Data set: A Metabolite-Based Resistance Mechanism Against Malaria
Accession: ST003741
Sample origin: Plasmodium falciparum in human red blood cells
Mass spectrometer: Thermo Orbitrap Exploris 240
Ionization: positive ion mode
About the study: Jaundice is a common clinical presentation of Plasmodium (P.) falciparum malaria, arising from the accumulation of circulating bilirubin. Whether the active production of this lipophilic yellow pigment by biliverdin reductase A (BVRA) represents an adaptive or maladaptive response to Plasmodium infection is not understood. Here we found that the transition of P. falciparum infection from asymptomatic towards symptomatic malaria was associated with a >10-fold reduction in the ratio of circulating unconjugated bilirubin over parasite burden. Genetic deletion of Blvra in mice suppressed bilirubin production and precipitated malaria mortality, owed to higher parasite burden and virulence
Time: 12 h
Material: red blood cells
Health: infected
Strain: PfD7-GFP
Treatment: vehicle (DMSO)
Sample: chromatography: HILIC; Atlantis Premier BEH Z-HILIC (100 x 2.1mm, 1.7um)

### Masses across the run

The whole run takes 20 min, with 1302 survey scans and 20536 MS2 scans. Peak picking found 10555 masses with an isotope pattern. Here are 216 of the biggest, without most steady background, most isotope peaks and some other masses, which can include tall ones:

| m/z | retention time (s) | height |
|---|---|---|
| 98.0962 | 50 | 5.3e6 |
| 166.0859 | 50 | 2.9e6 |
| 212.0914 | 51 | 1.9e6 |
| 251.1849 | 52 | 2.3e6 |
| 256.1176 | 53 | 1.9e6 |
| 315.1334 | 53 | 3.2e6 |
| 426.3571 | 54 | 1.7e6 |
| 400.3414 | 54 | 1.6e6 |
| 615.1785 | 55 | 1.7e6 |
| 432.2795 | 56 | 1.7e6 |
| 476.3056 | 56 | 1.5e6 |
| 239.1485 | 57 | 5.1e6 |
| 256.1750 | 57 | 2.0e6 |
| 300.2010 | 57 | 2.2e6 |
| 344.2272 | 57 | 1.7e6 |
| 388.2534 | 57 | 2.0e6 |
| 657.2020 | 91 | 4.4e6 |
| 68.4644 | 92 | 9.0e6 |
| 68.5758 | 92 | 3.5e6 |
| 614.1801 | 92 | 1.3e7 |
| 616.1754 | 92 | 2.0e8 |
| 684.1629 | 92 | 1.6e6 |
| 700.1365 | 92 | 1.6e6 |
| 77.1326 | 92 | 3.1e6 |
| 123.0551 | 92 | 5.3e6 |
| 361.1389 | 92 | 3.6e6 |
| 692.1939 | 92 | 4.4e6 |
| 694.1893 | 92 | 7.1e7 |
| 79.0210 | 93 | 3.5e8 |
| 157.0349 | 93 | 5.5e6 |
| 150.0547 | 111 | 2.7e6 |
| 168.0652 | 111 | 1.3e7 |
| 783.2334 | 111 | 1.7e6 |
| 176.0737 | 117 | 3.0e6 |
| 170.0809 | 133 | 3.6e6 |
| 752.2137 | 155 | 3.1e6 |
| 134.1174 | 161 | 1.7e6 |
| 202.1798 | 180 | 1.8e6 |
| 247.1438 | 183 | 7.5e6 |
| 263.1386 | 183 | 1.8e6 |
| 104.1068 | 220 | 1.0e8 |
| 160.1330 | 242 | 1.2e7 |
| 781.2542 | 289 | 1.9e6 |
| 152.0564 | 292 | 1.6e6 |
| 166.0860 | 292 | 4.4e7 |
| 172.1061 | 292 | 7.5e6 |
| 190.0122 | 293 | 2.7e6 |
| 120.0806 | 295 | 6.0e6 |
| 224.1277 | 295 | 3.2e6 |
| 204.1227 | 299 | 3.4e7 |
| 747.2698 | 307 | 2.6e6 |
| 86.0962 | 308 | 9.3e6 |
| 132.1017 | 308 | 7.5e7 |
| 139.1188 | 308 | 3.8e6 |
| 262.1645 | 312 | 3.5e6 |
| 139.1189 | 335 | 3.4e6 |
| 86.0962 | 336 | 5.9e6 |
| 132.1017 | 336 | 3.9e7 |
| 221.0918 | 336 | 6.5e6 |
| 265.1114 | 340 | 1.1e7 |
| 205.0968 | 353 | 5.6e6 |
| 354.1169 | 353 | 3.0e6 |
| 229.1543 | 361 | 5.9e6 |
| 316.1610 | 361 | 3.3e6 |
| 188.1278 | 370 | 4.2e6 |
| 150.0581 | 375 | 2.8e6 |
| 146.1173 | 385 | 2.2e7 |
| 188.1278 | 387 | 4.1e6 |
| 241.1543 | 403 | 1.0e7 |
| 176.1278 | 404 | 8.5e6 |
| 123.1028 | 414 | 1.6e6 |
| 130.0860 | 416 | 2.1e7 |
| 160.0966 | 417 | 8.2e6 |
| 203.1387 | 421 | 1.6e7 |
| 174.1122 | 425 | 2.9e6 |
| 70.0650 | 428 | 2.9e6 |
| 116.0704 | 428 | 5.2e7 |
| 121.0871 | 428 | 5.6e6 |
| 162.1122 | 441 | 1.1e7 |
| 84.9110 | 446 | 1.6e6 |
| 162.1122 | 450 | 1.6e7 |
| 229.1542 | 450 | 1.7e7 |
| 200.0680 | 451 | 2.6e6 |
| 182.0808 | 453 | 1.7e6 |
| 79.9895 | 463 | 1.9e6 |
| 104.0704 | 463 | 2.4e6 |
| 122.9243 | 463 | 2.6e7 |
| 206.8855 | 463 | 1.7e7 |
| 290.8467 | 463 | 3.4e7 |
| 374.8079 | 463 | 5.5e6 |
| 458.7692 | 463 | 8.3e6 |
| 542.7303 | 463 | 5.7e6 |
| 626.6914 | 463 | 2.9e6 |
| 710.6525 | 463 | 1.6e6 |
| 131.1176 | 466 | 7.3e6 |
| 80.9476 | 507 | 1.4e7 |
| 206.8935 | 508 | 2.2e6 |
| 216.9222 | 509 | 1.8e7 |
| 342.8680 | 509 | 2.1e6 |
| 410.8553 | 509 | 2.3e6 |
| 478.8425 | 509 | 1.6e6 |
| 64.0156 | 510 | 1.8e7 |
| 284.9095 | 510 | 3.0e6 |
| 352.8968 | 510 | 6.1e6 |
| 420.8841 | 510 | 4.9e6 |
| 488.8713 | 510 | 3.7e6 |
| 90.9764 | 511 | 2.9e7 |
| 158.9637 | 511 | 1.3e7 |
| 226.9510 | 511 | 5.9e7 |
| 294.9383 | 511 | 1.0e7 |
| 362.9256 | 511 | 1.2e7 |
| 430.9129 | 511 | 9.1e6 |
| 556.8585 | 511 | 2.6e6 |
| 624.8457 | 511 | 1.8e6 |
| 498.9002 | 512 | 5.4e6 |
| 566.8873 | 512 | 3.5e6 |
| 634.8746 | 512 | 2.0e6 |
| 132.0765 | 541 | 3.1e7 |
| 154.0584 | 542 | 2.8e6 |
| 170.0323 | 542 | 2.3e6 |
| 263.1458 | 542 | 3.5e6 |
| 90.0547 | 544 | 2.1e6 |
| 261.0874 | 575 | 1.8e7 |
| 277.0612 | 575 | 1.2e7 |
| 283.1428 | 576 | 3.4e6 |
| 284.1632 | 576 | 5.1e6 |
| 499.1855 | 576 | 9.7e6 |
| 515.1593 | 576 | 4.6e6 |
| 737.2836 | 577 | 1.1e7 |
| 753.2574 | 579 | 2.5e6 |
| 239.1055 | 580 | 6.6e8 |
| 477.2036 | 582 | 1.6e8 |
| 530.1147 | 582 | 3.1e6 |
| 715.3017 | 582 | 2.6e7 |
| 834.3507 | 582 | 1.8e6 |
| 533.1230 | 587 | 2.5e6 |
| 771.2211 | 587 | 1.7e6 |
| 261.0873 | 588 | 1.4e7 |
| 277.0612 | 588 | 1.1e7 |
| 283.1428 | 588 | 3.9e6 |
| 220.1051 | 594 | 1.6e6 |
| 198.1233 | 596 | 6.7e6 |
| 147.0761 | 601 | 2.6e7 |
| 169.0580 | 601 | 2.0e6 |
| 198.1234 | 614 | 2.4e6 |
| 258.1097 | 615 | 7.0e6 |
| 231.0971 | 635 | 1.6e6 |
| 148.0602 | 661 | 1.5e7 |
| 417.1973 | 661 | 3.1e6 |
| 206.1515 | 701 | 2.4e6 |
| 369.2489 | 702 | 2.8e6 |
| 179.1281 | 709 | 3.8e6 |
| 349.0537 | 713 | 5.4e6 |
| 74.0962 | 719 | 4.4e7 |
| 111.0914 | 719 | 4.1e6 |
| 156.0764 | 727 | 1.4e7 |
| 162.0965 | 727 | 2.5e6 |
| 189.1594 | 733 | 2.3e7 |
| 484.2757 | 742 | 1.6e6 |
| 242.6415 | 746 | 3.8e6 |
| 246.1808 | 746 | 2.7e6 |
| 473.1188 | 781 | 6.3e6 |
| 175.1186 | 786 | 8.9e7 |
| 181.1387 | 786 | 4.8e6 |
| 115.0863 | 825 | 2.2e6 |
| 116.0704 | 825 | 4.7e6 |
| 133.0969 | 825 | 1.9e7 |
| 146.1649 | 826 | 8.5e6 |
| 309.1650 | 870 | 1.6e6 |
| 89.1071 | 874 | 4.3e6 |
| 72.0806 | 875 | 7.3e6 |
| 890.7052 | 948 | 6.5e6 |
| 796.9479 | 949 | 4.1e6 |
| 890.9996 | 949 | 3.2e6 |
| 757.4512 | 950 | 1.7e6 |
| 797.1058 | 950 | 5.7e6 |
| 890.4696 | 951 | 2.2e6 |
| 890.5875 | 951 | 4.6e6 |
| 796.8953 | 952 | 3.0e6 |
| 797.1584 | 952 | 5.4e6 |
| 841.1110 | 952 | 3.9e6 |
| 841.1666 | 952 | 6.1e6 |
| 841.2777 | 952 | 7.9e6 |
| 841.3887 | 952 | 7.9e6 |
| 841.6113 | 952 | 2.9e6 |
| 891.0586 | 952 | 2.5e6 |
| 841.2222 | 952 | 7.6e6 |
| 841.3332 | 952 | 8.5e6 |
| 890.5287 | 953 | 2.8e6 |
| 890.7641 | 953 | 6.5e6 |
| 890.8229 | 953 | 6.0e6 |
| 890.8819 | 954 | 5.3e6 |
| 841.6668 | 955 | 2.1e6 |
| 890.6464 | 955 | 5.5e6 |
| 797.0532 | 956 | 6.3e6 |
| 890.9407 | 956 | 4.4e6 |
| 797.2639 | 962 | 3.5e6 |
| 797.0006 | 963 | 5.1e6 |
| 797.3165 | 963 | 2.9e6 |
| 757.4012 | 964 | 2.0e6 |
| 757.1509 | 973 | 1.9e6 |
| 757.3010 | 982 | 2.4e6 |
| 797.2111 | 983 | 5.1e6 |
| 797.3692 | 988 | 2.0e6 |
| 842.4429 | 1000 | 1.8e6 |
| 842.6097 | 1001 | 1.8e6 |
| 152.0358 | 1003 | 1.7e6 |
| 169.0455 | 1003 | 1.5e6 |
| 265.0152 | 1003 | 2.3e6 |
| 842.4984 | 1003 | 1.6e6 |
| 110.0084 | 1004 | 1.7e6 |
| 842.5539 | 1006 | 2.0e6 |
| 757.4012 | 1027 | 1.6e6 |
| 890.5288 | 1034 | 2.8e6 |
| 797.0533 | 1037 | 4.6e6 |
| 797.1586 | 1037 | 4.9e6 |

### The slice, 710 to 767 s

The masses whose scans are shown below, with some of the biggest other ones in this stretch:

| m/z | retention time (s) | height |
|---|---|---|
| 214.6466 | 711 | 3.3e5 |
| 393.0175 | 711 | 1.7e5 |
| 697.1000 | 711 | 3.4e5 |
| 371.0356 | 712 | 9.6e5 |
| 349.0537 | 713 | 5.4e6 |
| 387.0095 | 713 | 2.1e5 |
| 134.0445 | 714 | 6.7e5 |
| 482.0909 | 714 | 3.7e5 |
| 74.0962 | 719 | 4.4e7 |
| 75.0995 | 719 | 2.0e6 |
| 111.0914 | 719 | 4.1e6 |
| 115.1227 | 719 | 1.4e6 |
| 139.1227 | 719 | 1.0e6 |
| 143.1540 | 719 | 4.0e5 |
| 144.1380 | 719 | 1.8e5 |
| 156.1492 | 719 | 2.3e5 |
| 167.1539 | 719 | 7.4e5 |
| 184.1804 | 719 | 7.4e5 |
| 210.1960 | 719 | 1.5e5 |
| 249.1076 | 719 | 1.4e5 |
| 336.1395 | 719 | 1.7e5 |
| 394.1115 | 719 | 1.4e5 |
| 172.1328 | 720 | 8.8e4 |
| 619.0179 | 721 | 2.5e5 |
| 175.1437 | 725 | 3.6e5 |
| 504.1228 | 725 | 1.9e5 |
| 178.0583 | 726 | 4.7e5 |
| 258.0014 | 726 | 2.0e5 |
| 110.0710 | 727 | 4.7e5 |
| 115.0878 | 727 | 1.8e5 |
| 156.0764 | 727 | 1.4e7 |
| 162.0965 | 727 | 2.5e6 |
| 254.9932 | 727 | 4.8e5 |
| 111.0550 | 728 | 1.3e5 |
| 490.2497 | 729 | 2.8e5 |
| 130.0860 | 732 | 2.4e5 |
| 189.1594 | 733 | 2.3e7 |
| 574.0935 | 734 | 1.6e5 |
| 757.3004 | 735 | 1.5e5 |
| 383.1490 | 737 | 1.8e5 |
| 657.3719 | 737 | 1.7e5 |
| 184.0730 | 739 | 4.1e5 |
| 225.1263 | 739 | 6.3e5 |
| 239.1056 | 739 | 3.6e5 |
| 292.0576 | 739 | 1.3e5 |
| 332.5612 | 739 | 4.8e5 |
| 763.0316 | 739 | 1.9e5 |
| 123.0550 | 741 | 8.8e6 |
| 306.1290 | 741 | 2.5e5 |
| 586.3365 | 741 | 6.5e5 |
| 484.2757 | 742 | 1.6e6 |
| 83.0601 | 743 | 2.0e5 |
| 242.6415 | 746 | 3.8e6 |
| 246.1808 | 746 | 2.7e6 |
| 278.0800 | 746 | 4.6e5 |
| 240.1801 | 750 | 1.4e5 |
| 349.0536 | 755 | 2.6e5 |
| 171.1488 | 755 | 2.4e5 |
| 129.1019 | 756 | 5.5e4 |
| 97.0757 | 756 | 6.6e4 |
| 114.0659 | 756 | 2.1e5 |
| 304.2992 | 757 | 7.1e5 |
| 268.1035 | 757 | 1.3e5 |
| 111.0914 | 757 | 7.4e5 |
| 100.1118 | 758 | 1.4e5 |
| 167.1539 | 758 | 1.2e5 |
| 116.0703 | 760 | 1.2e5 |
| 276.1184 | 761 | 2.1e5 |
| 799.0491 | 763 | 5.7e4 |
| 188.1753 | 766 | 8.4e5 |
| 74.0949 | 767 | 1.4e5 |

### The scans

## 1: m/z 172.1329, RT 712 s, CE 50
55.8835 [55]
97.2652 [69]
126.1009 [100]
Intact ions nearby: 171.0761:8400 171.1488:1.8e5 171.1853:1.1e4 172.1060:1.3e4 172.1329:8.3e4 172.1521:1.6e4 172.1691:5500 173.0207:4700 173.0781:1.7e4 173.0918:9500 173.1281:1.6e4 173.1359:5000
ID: The ion is C9H18NO2+. This scan alone may not settle the call. Much of the strong signal is not assigned to this ion.

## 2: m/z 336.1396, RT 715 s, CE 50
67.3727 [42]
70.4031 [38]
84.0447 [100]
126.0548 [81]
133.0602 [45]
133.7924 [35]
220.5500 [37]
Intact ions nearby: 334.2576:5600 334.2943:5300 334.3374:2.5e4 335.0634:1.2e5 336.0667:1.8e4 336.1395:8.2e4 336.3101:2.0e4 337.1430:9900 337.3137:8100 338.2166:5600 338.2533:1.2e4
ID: Tentatively Aspartylglycosamine, CC(=O)NC1C(NC(=O)CC(N)C(=O)O)OC(CO)C(O)C1O (C12H21N3O8, [M+H]+).
Possible structures for C12H21N3O8 [M+H]+ (probability): Aspartylglycosamine, CC(=O)NC1C(NC(=O)CC(N)C(=O)O)OC(CO)C(O)C1O, p=0.64; CC(=O)C1(NC(=O)CC(N)C(=O)O)OC(CO)C(O)C(O)C1N, p=0.04; not listed, p=0.32
Peak assignments: 84.0447 C4H6NO+; 126.0548 C6H8NO2+; 133.0602 C4H9N2O3+

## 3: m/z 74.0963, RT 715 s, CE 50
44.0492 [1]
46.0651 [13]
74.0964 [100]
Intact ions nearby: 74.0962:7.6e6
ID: The ion is C4H12N+. Class: Organonitrogen compounds. Possibly formed in the source.
Peak assignments: 44.0492 C2H6N+; 46.0651 C2H8N+; 74.0964 C4H12N+ precursor

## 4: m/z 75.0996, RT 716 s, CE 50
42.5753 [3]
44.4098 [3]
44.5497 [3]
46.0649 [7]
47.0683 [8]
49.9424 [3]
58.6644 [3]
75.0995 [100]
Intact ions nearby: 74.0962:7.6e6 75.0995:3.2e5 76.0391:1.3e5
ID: The ion is C4H12N+. What was isolated is the M+1 isotope of that ion.

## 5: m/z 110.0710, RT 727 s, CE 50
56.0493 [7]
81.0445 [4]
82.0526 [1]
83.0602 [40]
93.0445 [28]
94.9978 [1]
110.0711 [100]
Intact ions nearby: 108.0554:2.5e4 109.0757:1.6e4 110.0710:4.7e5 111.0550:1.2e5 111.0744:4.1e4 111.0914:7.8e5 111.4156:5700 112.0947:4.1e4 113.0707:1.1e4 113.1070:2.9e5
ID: The ion is C5H8N3+. Possibly formed in the source.
Peak assignments: 56.0493 C3H6N+; 81.0445 C4H5N2+; 83.0602 C4H7N2+; 93.0445 C5H5N2+; 110.0711 C5H8N3+ precursor

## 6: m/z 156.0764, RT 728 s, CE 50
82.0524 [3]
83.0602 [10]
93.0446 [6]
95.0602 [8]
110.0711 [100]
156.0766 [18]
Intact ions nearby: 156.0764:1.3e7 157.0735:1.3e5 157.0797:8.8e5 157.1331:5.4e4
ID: Neutral formula C6H9N3O2 ([M+H]+); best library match histidine, SMILES NC(Cc1cnc[nH]1)C(=O)O. (Carboxylic acids and derivatives).
Peak assignments: 83.0602 C4H7N2+ (*Cc1cnc[nH]1); 93.0446 C5H5N2+; 95.0602 C5H7N2+; 110.0711 C5H8N3+ histidine immonium; 156.0766 C6H10N3O2+ precursor

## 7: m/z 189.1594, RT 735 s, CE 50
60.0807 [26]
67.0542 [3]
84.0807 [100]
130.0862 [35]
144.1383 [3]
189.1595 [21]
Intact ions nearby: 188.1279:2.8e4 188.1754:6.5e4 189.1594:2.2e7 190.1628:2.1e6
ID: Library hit: Nepsilon,nepsilon,nepsilon-trimethyllysine; C9H20N2O2; [M+H]+; C[N+](C)(C)CCCCC(N)C(=O)[O-]. Compound class: Organic acids and derivatives > Carboxylic acids and derivatives.
Peak assignments: 60.0807 C3H10N+ protonated trimethylamine; 67.0542 C5H7+; 84.0807 C5H10N+; 130.0862 C6H12NO2+; 144.1383 C8H18NO+; 189.1595 C9H21N2O2+ precursor

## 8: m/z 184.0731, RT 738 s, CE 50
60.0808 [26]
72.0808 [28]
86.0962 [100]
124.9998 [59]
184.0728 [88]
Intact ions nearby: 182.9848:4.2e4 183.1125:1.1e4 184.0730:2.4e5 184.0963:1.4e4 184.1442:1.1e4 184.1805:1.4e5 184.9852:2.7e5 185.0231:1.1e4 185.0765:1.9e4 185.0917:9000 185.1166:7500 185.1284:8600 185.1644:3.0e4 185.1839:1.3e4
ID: Best structure, with high confidence: Phosphocholine, C[N+](C)(C)CCOP(=O)([O-])O (C5H15NO4P, [M]+).
Possible structures for C5H14NO4P [M]+ (probability): Phosphocholine, C[N+](C)(C)CCOP(=O)([O-])O, p=0.96; not listed, p=0.04
Peak assignments: 60.0808 C3H10N+ protonated trimethylamine; 72.0808 C4H10N+; 86.0962 C5H12N+; 124.9998 C2H6O4P+; 184.0728 C5H15NO4P+ precursor

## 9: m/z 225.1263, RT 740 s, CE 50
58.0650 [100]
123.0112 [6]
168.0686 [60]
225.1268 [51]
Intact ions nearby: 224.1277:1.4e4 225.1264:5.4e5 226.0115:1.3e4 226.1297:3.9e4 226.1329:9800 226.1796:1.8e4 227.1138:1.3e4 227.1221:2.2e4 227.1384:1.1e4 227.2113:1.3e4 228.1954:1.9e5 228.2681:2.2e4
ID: The ion is C8H21N2O3S+. Class: Organic sulfonic acids and derivatives.
Peak assignments: 58.0650 C3H8N+; 123.0112 C3H7O3S+; 168.0686 C5H14NO3S+; 225.1268 C8H21N2O3S+ precursor

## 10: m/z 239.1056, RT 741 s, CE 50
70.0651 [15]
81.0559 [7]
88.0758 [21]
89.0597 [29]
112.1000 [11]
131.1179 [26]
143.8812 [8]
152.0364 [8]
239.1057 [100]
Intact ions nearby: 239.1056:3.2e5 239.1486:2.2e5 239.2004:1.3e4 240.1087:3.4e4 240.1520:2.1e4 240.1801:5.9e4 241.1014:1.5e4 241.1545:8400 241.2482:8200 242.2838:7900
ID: [M+H]+ of C8H18N2O4S: 4-(2-Hydroxyethyl)-1-piperazineethanesulfonic acid, O=S(=O)(O)CCN1CCN(CCO)CC1, or an isomer much like it. Class: Diazinanes.
Possible structures for C8H18N2O4S [M+H]+ (probability): 4-(2-Hydroxyethyl)-1-piperazineethanesulfonic acid, O=S(=O)(O)CCN1CCN(CCO)CC1, p=0.48; not listed, p=0.52
Peak assignments: 70.0651 C4H8N+; 88.0758 C4H10NO+; 89.0597 C4H9O2+; 131.1179 C6H15N2O+; 239.1057 C8H19N2O4S+ precursor

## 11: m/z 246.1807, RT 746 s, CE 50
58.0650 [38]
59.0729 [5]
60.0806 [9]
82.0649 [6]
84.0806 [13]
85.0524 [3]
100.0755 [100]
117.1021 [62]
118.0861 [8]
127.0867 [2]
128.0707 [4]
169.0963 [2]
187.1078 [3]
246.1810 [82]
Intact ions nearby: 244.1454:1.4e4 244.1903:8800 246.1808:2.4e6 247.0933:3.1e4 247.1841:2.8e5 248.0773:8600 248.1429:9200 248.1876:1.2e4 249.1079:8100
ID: The ion is C11H24N3O3+. Class: Carboxylic acids and derivatives.
Possible structures for C11H24N3O3 [M]+ (probability): C[N+](C)(C)CC(=O)NCCCCC(N)C(=O)O, p=0.22; C[N+](C)(C)CC(=O)NC(CCCCN)C(=O)O (in silico), p=0.12; not listed, p=0.66
Peak assignments: 58.0650 C3H8N+; 60.0806 C3H10N+; 82.0649 C5H8N+; 84.0806 C5H10N+; 100.0755 C5H10NO+; 117.1021 C5H13N2O+; 118.0861 C5H12NO2+; 128.0707 C6H10NO2+; 246.1810 C11H24N3O3+ precursor

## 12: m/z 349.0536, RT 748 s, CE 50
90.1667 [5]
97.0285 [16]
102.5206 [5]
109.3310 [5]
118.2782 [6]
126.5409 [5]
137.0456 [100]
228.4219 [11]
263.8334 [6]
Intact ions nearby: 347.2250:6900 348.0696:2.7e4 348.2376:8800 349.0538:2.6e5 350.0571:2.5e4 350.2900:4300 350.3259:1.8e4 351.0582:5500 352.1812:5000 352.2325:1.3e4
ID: Likely Inosine-5'-monophosphate, O=c1nc[nH]c2c1ncn2C1OC(COP(=O)(O)O)C(O)C1O or a close isomer (C10H13N4O8P, [M+H]+).
Possible structures for C10H13N4O8P [M+H]+ (probability): Inosine-5'-monophosphate, O=c1nc[nH]c2c1ncn2C1OC(COP(=O)(O)O)C(O)C1O, p=0.15; Inosine 2'-phosphate, O=c1nc[nH]c2c1ncn2C1OC(CO)C(O)C1OP(=O)(O)O, p=0.03; not listed, p=0.82
Peak assignments: 97.0285 C5H5O2+; 137.0456 C5H5N4O+

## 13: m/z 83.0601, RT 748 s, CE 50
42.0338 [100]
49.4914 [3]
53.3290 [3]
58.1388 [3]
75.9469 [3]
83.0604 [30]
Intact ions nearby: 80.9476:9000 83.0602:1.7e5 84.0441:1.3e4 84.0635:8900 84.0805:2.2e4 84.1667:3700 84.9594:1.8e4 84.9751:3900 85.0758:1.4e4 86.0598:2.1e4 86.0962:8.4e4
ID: The ion is C4H7N2+. This scan alone may not settle the call.
Peak assignments: 42.0338 C2H4N+; 83.0604 C4H7N2+ precursor

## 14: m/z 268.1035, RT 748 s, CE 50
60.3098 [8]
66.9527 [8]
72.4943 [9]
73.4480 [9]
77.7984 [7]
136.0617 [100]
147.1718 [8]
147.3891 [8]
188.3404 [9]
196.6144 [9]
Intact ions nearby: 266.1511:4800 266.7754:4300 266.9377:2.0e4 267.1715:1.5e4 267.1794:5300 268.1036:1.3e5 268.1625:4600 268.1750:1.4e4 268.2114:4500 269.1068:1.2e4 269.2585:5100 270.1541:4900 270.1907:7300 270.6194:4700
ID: The ion is C10H14N5O4+.
Possible structures for C10H13N5O4 [M+H]+ (probability): 2-(hydroxymethyl)-5-(2-imino-1H-purin-9-yl)oxolane-3,4-diol, N=c1nc2c(c[nH]1)ncn2C1OC(CO)C(O)C1O, p=0.15; Adenosine, Nc1ncnc2c1ncn2C1OC(CO)C(O)C1O, p=0.06; 2-(6-aminopurin-9-yl)oxane-3,4,5-triol, Nc1ncnc2c1ncn2C1OCC(O)C(O)C1O, p=0.04; not listed, p=0.75
Peak assignments: 136.0617 C5H6N5+

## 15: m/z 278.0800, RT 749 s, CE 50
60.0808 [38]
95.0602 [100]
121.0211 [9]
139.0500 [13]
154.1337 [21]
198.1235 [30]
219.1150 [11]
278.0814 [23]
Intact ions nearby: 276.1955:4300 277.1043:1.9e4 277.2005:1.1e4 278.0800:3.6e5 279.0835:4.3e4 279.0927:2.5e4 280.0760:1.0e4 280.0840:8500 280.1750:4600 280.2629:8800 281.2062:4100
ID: Ion C9H16N3O5S+, likely [M]+ of C9H16N3O5S; structure open. Class: Carboxylic acids and derivatives.
Possible structures (probability): C[N+](C)(C)C(Cc1cnc(S(=O)(=O)O)[nH]1)C(=O)[O-] as [M]+, p=0.15; C[N+](C)(C)C(Cc1cn(S(=O)(=O)O)cn1)C(=O)O as [M]+ (in silico), p=0.09; not listed, p=0.76
Peak assignments: 60.0808 C3H10N+; 95.0602 C5H7N2+; 139.0500 C6H7N2O2+; 154.1337 C8H16N3+; 198.1235 C9H16N3O2+; 278.0814 C9H16N3O5S+ precursor

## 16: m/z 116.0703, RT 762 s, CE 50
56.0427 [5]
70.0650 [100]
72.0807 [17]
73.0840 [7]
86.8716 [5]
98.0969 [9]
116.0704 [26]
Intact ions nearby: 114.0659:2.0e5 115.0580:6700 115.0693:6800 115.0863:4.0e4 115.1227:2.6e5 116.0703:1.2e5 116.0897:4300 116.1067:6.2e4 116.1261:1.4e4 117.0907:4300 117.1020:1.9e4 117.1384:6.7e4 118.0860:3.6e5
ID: Best structure, with high confidence: Proline, O=C(O)C1CCCN1 (C5H9NO2, [M+H]+). Class: Carboxylic acids and derivatives.
Possible structures for C5H9NO2 [M+H]+ (probability): Proline, O=C(O)C1CCCN1, p=0.95; not listed, p=0.05
Peak assignments: 70.0650 C4H8N+ pyrrolinium (proline/pyrrolidine immonium); 72.0807 C4H10N+; 116.0704 C5H10NO2+ precursor

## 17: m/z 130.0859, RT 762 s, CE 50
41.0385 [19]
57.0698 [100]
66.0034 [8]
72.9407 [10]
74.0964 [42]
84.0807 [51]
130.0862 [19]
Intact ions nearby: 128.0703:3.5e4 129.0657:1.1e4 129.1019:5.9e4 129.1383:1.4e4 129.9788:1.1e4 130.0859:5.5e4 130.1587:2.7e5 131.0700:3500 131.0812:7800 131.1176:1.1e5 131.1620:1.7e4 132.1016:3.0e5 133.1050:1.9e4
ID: Ion C6H12NO2+, likely [M+H]+ of C6H11NO2; structure open.
Possible structures for C6H11NO2 [M+H]+ (probability): Pipecolic acid, O=C(O)C1CCCCN1, p=0.21; 2-imino-4-methylpentanoic acid, CC(C)CC(=N)C(=O)O, p=0.03; not listed, p=0.76
Peak assignments: 41.0385 C3H5+; 57.0698 C4H9+; 74.0964 C4H12N+; 84.0807 C5H10N+; 130.0862 C6H12NO2+ precursor

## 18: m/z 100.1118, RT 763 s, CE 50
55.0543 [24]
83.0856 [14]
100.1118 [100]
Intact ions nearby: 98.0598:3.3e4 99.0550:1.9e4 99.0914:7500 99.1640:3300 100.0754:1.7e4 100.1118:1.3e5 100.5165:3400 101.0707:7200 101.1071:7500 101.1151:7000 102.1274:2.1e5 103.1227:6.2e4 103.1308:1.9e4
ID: The ion is C6H14N+.
Peak assignments: 55.0543 C4H7+; 83.0856 C6H11+; 100.1118 C6H14N+ precursor

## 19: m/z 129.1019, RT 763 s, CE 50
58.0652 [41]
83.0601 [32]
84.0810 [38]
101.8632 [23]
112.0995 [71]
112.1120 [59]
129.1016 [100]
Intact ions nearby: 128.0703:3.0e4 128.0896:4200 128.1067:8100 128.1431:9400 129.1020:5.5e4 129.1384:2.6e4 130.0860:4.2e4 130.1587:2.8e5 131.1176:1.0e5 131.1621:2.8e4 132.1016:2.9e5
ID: The ion is C6H13N2O+.
Possible structures for C6H12N2O [M+H]+ (probability): 1-oxido-4-aza-1-azoniabicyclo[2.2.2]octane, [O-][N+]12CCN(CC1)CC2, p=0.22; 6-hydroxy-1,6-diazabicyclo[3.2.1]octane, ON1CN2CCCC1C2, p=0.04; not listed, p=0.74
Peak assignments: 58.0652 C3H8N+; 83.0601 C4H7N2+; 84.0810 C5H10N+; 129.1016 C6H13N2O+ precursor

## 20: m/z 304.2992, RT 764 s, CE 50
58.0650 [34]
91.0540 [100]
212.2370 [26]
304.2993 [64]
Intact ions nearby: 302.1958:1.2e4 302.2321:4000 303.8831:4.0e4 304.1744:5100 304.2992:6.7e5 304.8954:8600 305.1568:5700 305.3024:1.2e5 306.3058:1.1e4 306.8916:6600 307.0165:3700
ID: [M]+ of C21H38N: Benzododecinium, CCCCCCCCCCCC[N+](C)(C)Cc1ccccc1, or an isomer much like it. Class: Benzene and substituted derivatives.
Peak assignments: 58.0650 C3H8N+; 91.0540 C7H7+; 212.2370 C14H30N+; 304.2993 C21H38N+ precursor

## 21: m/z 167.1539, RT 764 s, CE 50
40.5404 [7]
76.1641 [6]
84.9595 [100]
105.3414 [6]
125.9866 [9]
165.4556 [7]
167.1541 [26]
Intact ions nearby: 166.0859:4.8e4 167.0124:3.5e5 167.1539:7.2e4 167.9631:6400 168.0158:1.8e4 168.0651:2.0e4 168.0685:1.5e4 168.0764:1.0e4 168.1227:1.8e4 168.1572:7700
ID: Reads as inorganic or metal-containing ion. This scan alone may not settle the call. The spectrum may be mixed.

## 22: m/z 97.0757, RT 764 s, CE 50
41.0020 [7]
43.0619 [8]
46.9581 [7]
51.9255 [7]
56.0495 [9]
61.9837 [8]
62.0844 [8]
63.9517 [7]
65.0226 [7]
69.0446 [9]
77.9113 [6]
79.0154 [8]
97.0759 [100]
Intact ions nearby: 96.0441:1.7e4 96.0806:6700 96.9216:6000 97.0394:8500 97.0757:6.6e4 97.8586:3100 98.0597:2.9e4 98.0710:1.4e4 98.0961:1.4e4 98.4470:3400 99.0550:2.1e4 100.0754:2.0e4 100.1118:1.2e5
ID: The ion is C5H9N2+. This scan alone may not settle the call.

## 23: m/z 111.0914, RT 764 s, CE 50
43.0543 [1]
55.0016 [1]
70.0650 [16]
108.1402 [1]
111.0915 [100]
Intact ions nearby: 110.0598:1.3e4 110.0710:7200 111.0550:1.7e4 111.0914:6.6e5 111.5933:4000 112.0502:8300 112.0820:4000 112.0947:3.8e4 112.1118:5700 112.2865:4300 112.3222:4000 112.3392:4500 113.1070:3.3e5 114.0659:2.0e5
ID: The ion is C6H11N2+.
Peak assignments: 43.0543 C3H7+; 70.0650 C4H8N+; 111.0915 C6H11N2+ precursor

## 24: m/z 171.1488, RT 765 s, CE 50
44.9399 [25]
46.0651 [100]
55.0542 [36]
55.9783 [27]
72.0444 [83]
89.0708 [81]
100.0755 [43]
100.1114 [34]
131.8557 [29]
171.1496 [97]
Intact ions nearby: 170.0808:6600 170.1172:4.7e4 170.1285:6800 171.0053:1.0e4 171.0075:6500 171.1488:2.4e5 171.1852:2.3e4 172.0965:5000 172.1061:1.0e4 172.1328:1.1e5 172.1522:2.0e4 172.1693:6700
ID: Likely 3-Cyclohexyl-1,1-dimethylurea, CN(C)C(=O)NC1CCCCC1 (C9H18N2O, [M+H]+). Class: Organic carbonic acids and derivatives.
Possible structures for C9H18N2O [M+H]+ (probability): 3-Cyclohexyl-1,1-dimethylurea, CN(C)C(=O)NC1CCCCC1, p=0.87; not listed, p=0.13
Peak assignments: 46.0651 C2H8N+; 55.0542 C4H7+; 72.0444 C3H6NO+; 89.0708 C3H9N2O+; 100.0755 C5H10NO+; 100.1114 C6H14N+ (*NC1CCCCC1); 171.1496 C9H19N2O+ precursor

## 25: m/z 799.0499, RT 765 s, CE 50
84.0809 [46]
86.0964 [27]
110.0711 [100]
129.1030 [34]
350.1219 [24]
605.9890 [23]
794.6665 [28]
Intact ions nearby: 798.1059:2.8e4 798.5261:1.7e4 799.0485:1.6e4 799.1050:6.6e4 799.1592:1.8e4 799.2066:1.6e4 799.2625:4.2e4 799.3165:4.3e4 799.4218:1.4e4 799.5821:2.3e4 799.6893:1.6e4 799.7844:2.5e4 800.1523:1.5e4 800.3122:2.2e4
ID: Low-mass fragments fit 110.0711 C5H8N3+, 86.0964 C5H12N+, 84.0809 C5H10N+. Commonly read as 110.0711 (histidine immonium), 86.0964 (leucine or isoleucine immonium), 84.0809 (lysine or pipecolate immonium), though other structures fit. The spectrum may be mixed.

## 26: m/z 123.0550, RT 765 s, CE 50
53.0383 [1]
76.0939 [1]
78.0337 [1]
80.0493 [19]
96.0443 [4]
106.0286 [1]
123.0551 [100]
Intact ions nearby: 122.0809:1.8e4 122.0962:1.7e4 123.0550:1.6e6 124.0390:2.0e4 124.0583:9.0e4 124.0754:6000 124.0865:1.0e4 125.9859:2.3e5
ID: Level 2: Nicotinamide | C6H6N2O | [M+H]+ | NC(=O)c1cccnc1. Belongs to Organoheterocyclic compounds > Pyridines and derivatives.
Peak assignments: 53.0383 C4H5+; 78.0337 C5H4N+; 80.0493 C5H6N+; 96.0443 C5H6NO+; 106.0286 C6H4NO+; 123.0551 C6H7N2O+ precursor

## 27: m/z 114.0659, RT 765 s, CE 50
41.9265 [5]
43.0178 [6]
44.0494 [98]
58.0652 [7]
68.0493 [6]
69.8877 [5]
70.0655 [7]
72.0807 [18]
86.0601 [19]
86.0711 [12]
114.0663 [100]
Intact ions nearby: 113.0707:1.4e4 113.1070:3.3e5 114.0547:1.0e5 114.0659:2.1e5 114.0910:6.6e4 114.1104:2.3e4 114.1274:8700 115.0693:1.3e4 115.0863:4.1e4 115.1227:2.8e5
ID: Likely Creatinine, CN1CC(=O)NC1=N (C4H7N3O, [M+H]+). Class: Carboxylic acids and derivatives. The spectrum may be mixed.
Possible structures for C4H7N3O [M+H]+ (probability): Creatinine, CN1CC(=O)NC1=N, p=0.87; not listed, p=0.13
Peak assignments: 43.0178 C2H3O+; 44.0494 C2H6N+; 58.0652 C3H8N+; 86.0711 C3H8N3+; 114.0663 C4H8N3O+ precursor

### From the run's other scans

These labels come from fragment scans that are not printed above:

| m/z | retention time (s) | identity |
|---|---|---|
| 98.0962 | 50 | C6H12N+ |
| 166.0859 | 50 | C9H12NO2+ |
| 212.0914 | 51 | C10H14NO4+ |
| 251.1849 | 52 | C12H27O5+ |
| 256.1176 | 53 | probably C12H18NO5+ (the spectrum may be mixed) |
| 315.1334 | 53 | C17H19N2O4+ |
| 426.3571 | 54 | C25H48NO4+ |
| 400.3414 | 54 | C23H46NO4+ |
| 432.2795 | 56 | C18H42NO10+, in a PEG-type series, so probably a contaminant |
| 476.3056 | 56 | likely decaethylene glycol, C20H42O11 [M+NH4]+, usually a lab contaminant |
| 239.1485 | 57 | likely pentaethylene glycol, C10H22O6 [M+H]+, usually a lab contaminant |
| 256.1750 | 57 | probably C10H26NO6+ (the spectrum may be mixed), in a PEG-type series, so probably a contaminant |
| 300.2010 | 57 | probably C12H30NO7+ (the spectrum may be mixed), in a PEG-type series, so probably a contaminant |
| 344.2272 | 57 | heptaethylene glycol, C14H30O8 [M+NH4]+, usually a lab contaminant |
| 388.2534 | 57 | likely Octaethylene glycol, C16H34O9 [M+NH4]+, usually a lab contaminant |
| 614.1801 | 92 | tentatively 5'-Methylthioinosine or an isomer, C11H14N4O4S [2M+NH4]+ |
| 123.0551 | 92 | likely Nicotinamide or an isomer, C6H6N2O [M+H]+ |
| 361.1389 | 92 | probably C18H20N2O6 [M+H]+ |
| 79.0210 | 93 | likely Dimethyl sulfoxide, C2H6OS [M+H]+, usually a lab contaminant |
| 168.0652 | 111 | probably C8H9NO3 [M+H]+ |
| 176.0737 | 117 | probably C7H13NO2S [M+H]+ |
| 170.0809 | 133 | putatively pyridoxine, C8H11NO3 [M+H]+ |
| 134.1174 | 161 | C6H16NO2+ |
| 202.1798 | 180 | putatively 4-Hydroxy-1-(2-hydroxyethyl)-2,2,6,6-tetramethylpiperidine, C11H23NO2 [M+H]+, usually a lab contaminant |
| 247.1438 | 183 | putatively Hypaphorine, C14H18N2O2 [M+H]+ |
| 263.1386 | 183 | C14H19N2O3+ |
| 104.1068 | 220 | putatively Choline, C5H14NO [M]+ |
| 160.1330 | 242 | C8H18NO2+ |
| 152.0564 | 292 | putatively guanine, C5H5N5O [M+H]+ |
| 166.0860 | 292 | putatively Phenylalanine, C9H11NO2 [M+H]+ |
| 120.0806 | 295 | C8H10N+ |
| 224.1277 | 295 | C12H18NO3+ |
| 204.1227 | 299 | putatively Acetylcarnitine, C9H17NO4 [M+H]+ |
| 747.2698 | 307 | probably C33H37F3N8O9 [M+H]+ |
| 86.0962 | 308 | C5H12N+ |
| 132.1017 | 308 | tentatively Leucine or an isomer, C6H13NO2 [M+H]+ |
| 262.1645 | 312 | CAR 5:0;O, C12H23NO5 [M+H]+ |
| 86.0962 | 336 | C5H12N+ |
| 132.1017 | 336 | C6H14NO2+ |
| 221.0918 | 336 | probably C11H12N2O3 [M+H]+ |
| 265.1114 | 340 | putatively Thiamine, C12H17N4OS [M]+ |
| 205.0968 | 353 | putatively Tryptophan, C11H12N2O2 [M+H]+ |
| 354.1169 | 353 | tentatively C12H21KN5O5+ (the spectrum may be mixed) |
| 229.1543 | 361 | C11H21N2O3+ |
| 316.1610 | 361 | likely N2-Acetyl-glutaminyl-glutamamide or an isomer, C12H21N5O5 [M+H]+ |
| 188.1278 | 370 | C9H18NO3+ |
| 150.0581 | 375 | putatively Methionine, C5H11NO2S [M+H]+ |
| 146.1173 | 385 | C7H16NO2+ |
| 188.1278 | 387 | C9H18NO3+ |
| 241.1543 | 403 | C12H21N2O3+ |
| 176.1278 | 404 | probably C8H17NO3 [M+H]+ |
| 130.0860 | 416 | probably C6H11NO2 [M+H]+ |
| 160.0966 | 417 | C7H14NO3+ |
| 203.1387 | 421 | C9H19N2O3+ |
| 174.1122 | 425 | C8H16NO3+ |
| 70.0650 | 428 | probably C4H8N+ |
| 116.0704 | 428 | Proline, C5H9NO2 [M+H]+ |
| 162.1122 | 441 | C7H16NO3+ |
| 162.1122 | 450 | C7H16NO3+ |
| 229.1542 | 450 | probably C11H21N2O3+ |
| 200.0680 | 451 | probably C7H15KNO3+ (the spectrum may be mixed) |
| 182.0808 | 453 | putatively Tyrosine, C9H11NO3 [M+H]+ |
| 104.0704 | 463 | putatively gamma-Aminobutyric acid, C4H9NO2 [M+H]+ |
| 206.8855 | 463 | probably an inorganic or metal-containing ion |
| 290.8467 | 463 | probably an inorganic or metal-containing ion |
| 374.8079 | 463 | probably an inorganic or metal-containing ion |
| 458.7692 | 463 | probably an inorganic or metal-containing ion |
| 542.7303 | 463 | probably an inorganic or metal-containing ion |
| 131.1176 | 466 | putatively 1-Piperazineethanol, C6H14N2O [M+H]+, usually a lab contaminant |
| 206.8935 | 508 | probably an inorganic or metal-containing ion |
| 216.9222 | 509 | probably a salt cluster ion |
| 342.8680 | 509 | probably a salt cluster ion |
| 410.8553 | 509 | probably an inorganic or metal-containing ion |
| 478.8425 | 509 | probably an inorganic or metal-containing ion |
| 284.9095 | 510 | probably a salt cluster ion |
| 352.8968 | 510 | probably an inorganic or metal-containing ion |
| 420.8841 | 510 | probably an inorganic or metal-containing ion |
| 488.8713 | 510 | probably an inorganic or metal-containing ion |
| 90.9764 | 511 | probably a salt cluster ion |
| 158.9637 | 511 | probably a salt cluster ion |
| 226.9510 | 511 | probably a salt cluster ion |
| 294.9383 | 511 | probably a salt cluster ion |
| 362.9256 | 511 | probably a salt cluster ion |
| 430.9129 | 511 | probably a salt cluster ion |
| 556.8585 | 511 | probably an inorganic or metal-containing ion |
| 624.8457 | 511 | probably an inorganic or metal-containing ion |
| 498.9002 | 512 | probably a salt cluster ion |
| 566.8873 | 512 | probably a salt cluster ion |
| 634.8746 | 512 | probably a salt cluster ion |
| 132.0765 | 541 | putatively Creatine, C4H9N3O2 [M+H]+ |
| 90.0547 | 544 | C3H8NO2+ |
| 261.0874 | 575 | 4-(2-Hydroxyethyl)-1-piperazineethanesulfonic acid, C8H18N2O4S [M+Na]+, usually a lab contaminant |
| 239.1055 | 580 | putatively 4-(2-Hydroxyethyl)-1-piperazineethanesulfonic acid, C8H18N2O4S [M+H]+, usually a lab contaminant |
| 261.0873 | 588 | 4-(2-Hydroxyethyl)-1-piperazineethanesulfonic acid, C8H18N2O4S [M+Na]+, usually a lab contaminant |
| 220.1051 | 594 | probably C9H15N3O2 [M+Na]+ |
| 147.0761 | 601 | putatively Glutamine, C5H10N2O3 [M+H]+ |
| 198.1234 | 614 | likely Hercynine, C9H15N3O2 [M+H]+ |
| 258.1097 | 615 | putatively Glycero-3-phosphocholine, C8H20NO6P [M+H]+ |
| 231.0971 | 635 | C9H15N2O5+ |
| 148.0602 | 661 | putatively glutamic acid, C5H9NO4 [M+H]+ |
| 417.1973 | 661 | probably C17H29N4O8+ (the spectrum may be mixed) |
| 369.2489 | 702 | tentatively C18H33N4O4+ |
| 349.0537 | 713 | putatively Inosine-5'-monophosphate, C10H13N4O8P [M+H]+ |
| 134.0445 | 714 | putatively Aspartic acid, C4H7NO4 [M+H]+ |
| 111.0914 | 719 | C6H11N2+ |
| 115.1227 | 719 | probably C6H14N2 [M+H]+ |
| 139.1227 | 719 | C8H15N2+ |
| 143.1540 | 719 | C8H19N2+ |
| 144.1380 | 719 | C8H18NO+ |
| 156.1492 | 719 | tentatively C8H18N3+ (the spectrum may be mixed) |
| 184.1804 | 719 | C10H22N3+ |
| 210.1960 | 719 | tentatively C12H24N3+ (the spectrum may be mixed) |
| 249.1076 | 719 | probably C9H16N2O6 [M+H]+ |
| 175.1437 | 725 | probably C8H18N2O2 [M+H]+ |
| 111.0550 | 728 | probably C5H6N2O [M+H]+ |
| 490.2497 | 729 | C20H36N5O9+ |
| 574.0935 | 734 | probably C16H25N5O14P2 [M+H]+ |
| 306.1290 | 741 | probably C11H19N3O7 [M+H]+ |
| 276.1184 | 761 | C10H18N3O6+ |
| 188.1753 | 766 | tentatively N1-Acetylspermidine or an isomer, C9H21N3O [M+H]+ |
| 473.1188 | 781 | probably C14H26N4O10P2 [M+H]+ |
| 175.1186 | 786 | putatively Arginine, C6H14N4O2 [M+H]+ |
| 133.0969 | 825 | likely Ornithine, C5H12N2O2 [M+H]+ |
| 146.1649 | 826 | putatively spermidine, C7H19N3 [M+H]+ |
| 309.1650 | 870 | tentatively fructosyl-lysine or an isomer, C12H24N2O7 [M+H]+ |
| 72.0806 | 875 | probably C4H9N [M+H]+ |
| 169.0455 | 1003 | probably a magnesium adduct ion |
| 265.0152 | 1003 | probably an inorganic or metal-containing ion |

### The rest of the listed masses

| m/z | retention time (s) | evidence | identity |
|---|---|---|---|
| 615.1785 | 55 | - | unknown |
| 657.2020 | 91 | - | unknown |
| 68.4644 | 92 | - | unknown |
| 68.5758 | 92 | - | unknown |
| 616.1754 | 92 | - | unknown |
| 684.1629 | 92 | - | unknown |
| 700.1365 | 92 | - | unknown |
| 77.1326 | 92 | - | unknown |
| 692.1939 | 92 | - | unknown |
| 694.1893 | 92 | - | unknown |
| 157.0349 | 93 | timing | probably [2M+H]+ of the molecule that gives 79.0210 (likely Dimethyl sulfoxide), usually a lab contaminant |
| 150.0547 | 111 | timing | probably [M+H-H2O]+ of the molecule that gives 168.0652 (C8H9NO3) |
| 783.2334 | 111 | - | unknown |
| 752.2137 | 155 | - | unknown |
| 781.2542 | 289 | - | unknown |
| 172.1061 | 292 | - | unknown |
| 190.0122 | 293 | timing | probably [M+K]+ of the molecule that gives 152.0564 (putatively guanine) |
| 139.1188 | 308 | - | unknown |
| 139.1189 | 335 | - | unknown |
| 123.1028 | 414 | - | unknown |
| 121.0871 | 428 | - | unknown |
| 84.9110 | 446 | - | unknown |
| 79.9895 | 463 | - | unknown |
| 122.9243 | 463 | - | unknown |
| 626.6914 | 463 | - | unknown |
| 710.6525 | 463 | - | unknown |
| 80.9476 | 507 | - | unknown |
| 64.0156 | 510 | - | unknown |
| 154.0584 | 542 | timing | probably [M+Na]+ of the molecule that gives 132.0765 (putatively Creatine) |
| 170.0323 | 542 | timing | probably [M+K]+ of the molecule that gives 132.0765 (putatively Creatine) |
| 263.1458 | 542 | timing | probably [2M+H]+ of the molecule that gives 132.0765 (putatively Creatine) |
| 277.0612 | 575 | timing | probably [M+K]+ of the molecule that gives 261.0874 (C8H18N2O4S), usually a lab contaminant |
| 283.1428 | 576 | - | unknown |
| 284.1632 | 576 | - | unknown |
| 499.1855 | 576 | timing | probably [2M+Na]+ of the molecule that gives 261.0874 (C8H18N2O4S), usually a lab contaminant |
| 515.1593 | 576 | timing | probably [2M+K]+ of the molecule that gives 261.0874 (C8H18N2O4S), usually a lab contaminant |
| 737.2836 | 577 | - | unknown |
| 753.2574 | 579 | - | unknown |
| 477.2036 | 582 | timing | probably [2M+H]+ of the molecule that gives 239.1055 (C8H18N2O4S), usually a lab contaminant |
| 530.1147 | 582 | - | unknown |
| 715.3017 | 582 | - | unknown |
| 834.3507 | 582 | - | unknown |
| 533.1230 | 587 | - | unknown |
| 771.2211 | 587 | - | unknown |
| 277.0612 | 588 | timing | probably [M+K]+ of the molecule that gives 261.0873 (C8H18N2O4S), usually a lab contaminant |
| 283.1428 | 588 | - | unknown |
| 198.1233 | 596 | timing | probably [M+H]+ of the molecule that gives 220.1051 (C9H15N3O2) |
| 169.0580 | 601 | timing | probably [M+Na]+ of the molecule that gives 147.0761 (putatively Glutamine) |
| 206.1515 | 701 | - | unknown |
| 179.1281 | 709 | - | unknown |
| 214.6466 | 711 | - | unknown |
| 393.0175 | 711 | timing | probably [M+2Na-H]+ of the molecule that gives 349.0537 (putatively Inosine-5'-monophosphate) |
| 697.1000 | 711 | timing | probably [2M+H]+ of the molecule that gives 349.0537 (putatively Inosine-5'-monophosphate) |
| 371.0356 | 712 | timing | probably [M+Na]+ of the molecule that gives 349.0537 (putatively Inosine-5'-monophosphate) |
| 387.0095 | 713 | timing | probably [M+K]+ of the molecule that gives 349.0537 (putatively Inosine-5'-monophosphate) |
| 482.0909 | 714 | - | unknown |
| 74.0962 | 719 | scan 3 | C4H12N+ |
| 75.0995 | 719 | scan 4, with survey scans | probably an isotope peak of 74.0962 |
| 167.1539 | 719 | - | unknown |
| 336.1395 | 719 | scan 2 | tentatively Aspartylglycosamine, C12H21N3O8 [M+H]+ |
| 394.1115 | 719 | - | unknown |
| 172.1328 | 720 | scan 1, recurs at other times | probably C9H18NO2+ (the spectrum may be mixed) (perhaps background, or a peak's tail) |
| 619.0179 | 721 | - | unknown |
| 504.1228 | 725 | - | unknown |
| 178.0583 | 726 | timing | probably [M+Na]+ of the molecule that gives 156.0764 (putatively histidine) |
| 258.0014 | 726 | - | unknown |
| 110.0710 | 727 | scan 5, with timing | C5H8N3+, probably an in-source fragment of the molecule that gives 156.0764 (putatively histidine) |
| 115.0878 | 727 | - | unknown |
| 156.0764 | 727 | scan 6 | putatively histidine, C6H9N3O2 [M+H]+ |
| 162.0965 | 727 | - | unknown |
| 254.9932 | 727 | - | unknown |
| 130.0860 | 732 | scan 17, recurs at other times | probably C6H11NO2 [M+H]+ (perhaps background, or a peak's tail) |
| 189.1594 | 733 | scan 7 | putatively Nepsilon,nepsilon,nepsilon-trimethyllysine, C9H20N2O2 [M+H]+ |
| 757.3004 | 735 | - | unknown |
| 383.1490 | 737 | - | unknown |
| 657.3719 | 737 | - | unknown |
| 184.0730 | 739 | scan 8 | Phosphocholine, C5H15NO4P [M]+ |
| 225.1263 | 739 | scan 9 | C8H21N2O3S+ |
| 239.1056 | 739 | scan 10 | 4-(2-Hydroxyethyl)-1-piperazineethanesulfonic acid or an isomer, C8H18N2O4S [M+H]+, usually a lab contaminant |
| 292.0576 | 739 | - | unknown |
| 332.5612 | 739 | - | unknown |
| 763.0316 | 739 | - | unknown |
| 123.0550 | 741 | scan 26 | putatively Nicotinamide, C6H6N2O [M+H]+ |
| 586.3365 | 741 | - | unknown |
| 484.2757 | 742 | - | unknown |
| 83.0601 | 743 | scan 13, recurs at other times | probably C4H7N2+ (perhaps background, or a peak's tail) |
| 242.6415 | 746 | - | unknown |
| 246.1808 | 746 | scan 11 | C11H24N3O3+ |
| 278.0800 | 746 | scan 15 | probably C9H16N3O5S [M]+ |
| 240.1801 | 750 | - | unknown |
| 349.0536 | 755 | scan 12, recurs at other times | likely Inosine-5'-monophosphate or an isomer, C10H13N4O8P [M+H]+ (perhaps background, or a peak's tail) |
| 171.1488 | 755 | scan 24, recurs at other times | likely 3-Cyclohexyl-1,1-dimethylurea, C9H18N2O [M+H]+ (perhaps background, or a peak's tail) |
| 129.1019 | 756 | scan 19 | C6H13N2O+ |
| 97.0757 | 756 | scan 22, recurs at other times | probably C5H9N2+ (perhaps background, or a peak's tail) |
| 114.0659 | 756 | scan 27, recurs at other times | likely Creatinine, C4H7N3O [M+H]+ (the spectrum may be mixed) (perhaps background, or a peak's tail) |
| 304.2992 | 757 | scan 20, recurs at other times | Benzododecinium or an isomer, C21H38N [M]+, usually a lab contaminant (perhaps background, or a peak's tail) |
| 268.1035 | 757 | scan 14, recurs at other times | C10H14N5O4+ (perhaps background, or a peak's tail) |
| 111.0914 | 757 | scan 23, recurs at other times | C6H11N2+ (perhaps background, or a peak's tail) |
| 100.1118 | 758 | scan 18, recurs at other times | C6H14N+ (perhaps background, or a peak's tail) |
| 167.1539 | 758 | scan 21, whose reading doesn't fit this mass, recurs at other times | unknown (perhaps background, or a peak's tail) |
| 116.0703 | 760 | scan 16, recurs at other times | Proline, C5H9NO2 [M+H]+ (perhaps background, or a peak's tail) |
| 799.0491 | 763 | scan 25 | unknown |
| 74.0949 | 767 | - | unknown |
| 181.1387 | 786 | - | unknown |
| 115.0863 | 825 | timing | probably [M+H-H2O]+ of the molecule that gives 133.0969 (likely Ornithine) |
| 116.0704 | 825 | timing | probably [M+H-NH3]+ of the molecule that gives 133.0969 (likely Ornithine) |
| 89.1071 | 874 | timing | probably [M+NH4]+ of the molecule that gives 72.0806 (C4H9N) |
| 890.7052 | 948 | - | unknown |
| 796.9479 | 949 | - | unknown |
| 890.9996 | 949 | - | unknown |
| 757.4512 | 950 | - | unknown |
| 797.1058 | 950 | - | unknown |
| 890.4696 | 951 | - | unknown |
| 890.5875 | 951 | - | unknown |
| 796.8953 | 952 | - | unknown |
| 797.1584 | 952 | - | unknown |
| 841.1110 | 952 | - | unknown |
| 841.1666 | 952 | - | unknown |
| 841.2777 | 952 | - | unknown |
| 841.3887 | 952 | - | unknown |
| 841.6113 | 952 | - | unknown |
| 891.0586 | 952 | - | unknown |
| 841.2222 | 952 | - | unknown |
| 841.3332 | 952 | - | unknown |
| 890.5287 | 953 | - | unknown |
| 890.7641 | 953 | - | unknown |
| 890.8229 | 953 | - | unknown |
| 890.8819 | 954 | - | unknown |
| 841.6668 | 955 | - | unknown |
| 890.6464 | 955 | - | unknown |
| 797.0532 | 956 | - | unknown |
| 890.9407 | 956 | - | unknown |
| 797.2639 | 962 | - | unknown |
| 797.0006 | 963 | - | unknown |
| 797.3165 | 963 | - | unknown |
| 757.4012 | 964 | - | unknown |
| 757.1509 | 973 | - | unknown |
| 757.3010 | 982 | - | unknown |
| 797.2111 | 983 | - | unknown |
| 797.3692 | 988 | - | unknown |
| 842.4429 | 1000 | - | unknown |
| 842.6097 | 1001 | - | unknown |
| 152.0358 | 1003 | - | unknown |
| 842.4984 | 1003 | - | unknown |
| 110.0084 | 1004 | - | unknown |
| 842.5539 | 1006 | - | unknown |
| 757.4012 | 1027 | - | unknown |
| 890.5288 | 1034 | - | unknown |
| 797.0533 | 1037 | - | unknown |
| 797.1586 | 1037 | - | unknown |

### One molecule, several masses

- At 93 s, 2 masses probably come from one molecule, likely Dimethyl sulfoxide (C2H6OS), usually a lab contaminant: 79.0210 [M+H]+ and 157.0349 [2M+H]+.
- At 111 s, 2 masses probably come from one molecule, C8H9NO3: 168.0652 [M+H]+ and 150.0547 [M+H-H2O]+.
- At 292 s, 2 masses probably come from one molecule, putatively guanine (C5H5N5O): 152.0564 [M+H]+ and 190.0122 [M+K]+.
- At 541 s, 4 masses probably come from one molecule, putatively Creatine (C4H9N3O2): 132.0765 [M+H]+, 154.0584 [M+Na]+, 170.0323 [M+K]+ and 263.1458 [2M+H]+.
- At 575 s, 4 masses probably come from one molecule, 4-(2-Hydroxyethyl)-1-piperazineethanesulfonic acid (C8H18N2O4S), usually a lab contaminant: 261.0874 [M+Na]+, 277.0612 [M+K]+, 499.1855 [2M+Na]+ and 515.1593 [2M+K]+.
- At 580 s, 2 masses probably come from one molecule, putatively 4-(2-Hydroxyethyl)-1-piperazineethanesulfonic acid (C8H18N2O4S), usually a lab contaminant: 239.1055 [M+H]+ and 477.2036 [2M+H]+.
- At 588 s, 2 masses probably come from one molecule, 4-(2-Hydroxyethyl)-1-piperazineethanesulfonic acid (C8H18N2O4S), usually a lab contaminant: 261.0873 [M+Na]+ and 277.0612 [M+K]+.
- At 594 s, 2 masses probably come from one molecule, C9H15N3O2: 220.1051 [M+Na]+ and 198.1233 [M+H]+.
- At 601 s, 2 masses probably come from one molecule, putatively Glutamine (C5H10N2O3): 147.0761 [M+H]+ and 169.0580 [M+Na]+.
- At 713 s, 5 masses probably come from one molecule, putatively Inosine-5'-monophosphate (C10H13N4O8P): 349.0537 [M+H]+, 371.0356 [M+Na]+, 387.0095 [M+K]+, 393.0175 [M+2Na-H]+ and 697.1000 [2M+H]+.
- At 727 s, 3 masses probably come from one molecule, putatively histidine (C6H9N3O2): 156.0764 [M+H]+, 178.0583 [M+Na]+ and 110.0710 fragment.
- At 825 s, 3 masses probably come from one molecule, likely Ornithine (C5H12N2O2): 133.0969 [M+H]+, 115.0863 [M+H-H2O]+ and 116.0704 [M+H-NH3]+.
- At 875 s, 2 masses probably come from one molecule, C4H9N: 72.0806 [M+H]+ and 89.1071 [M+NH4]+.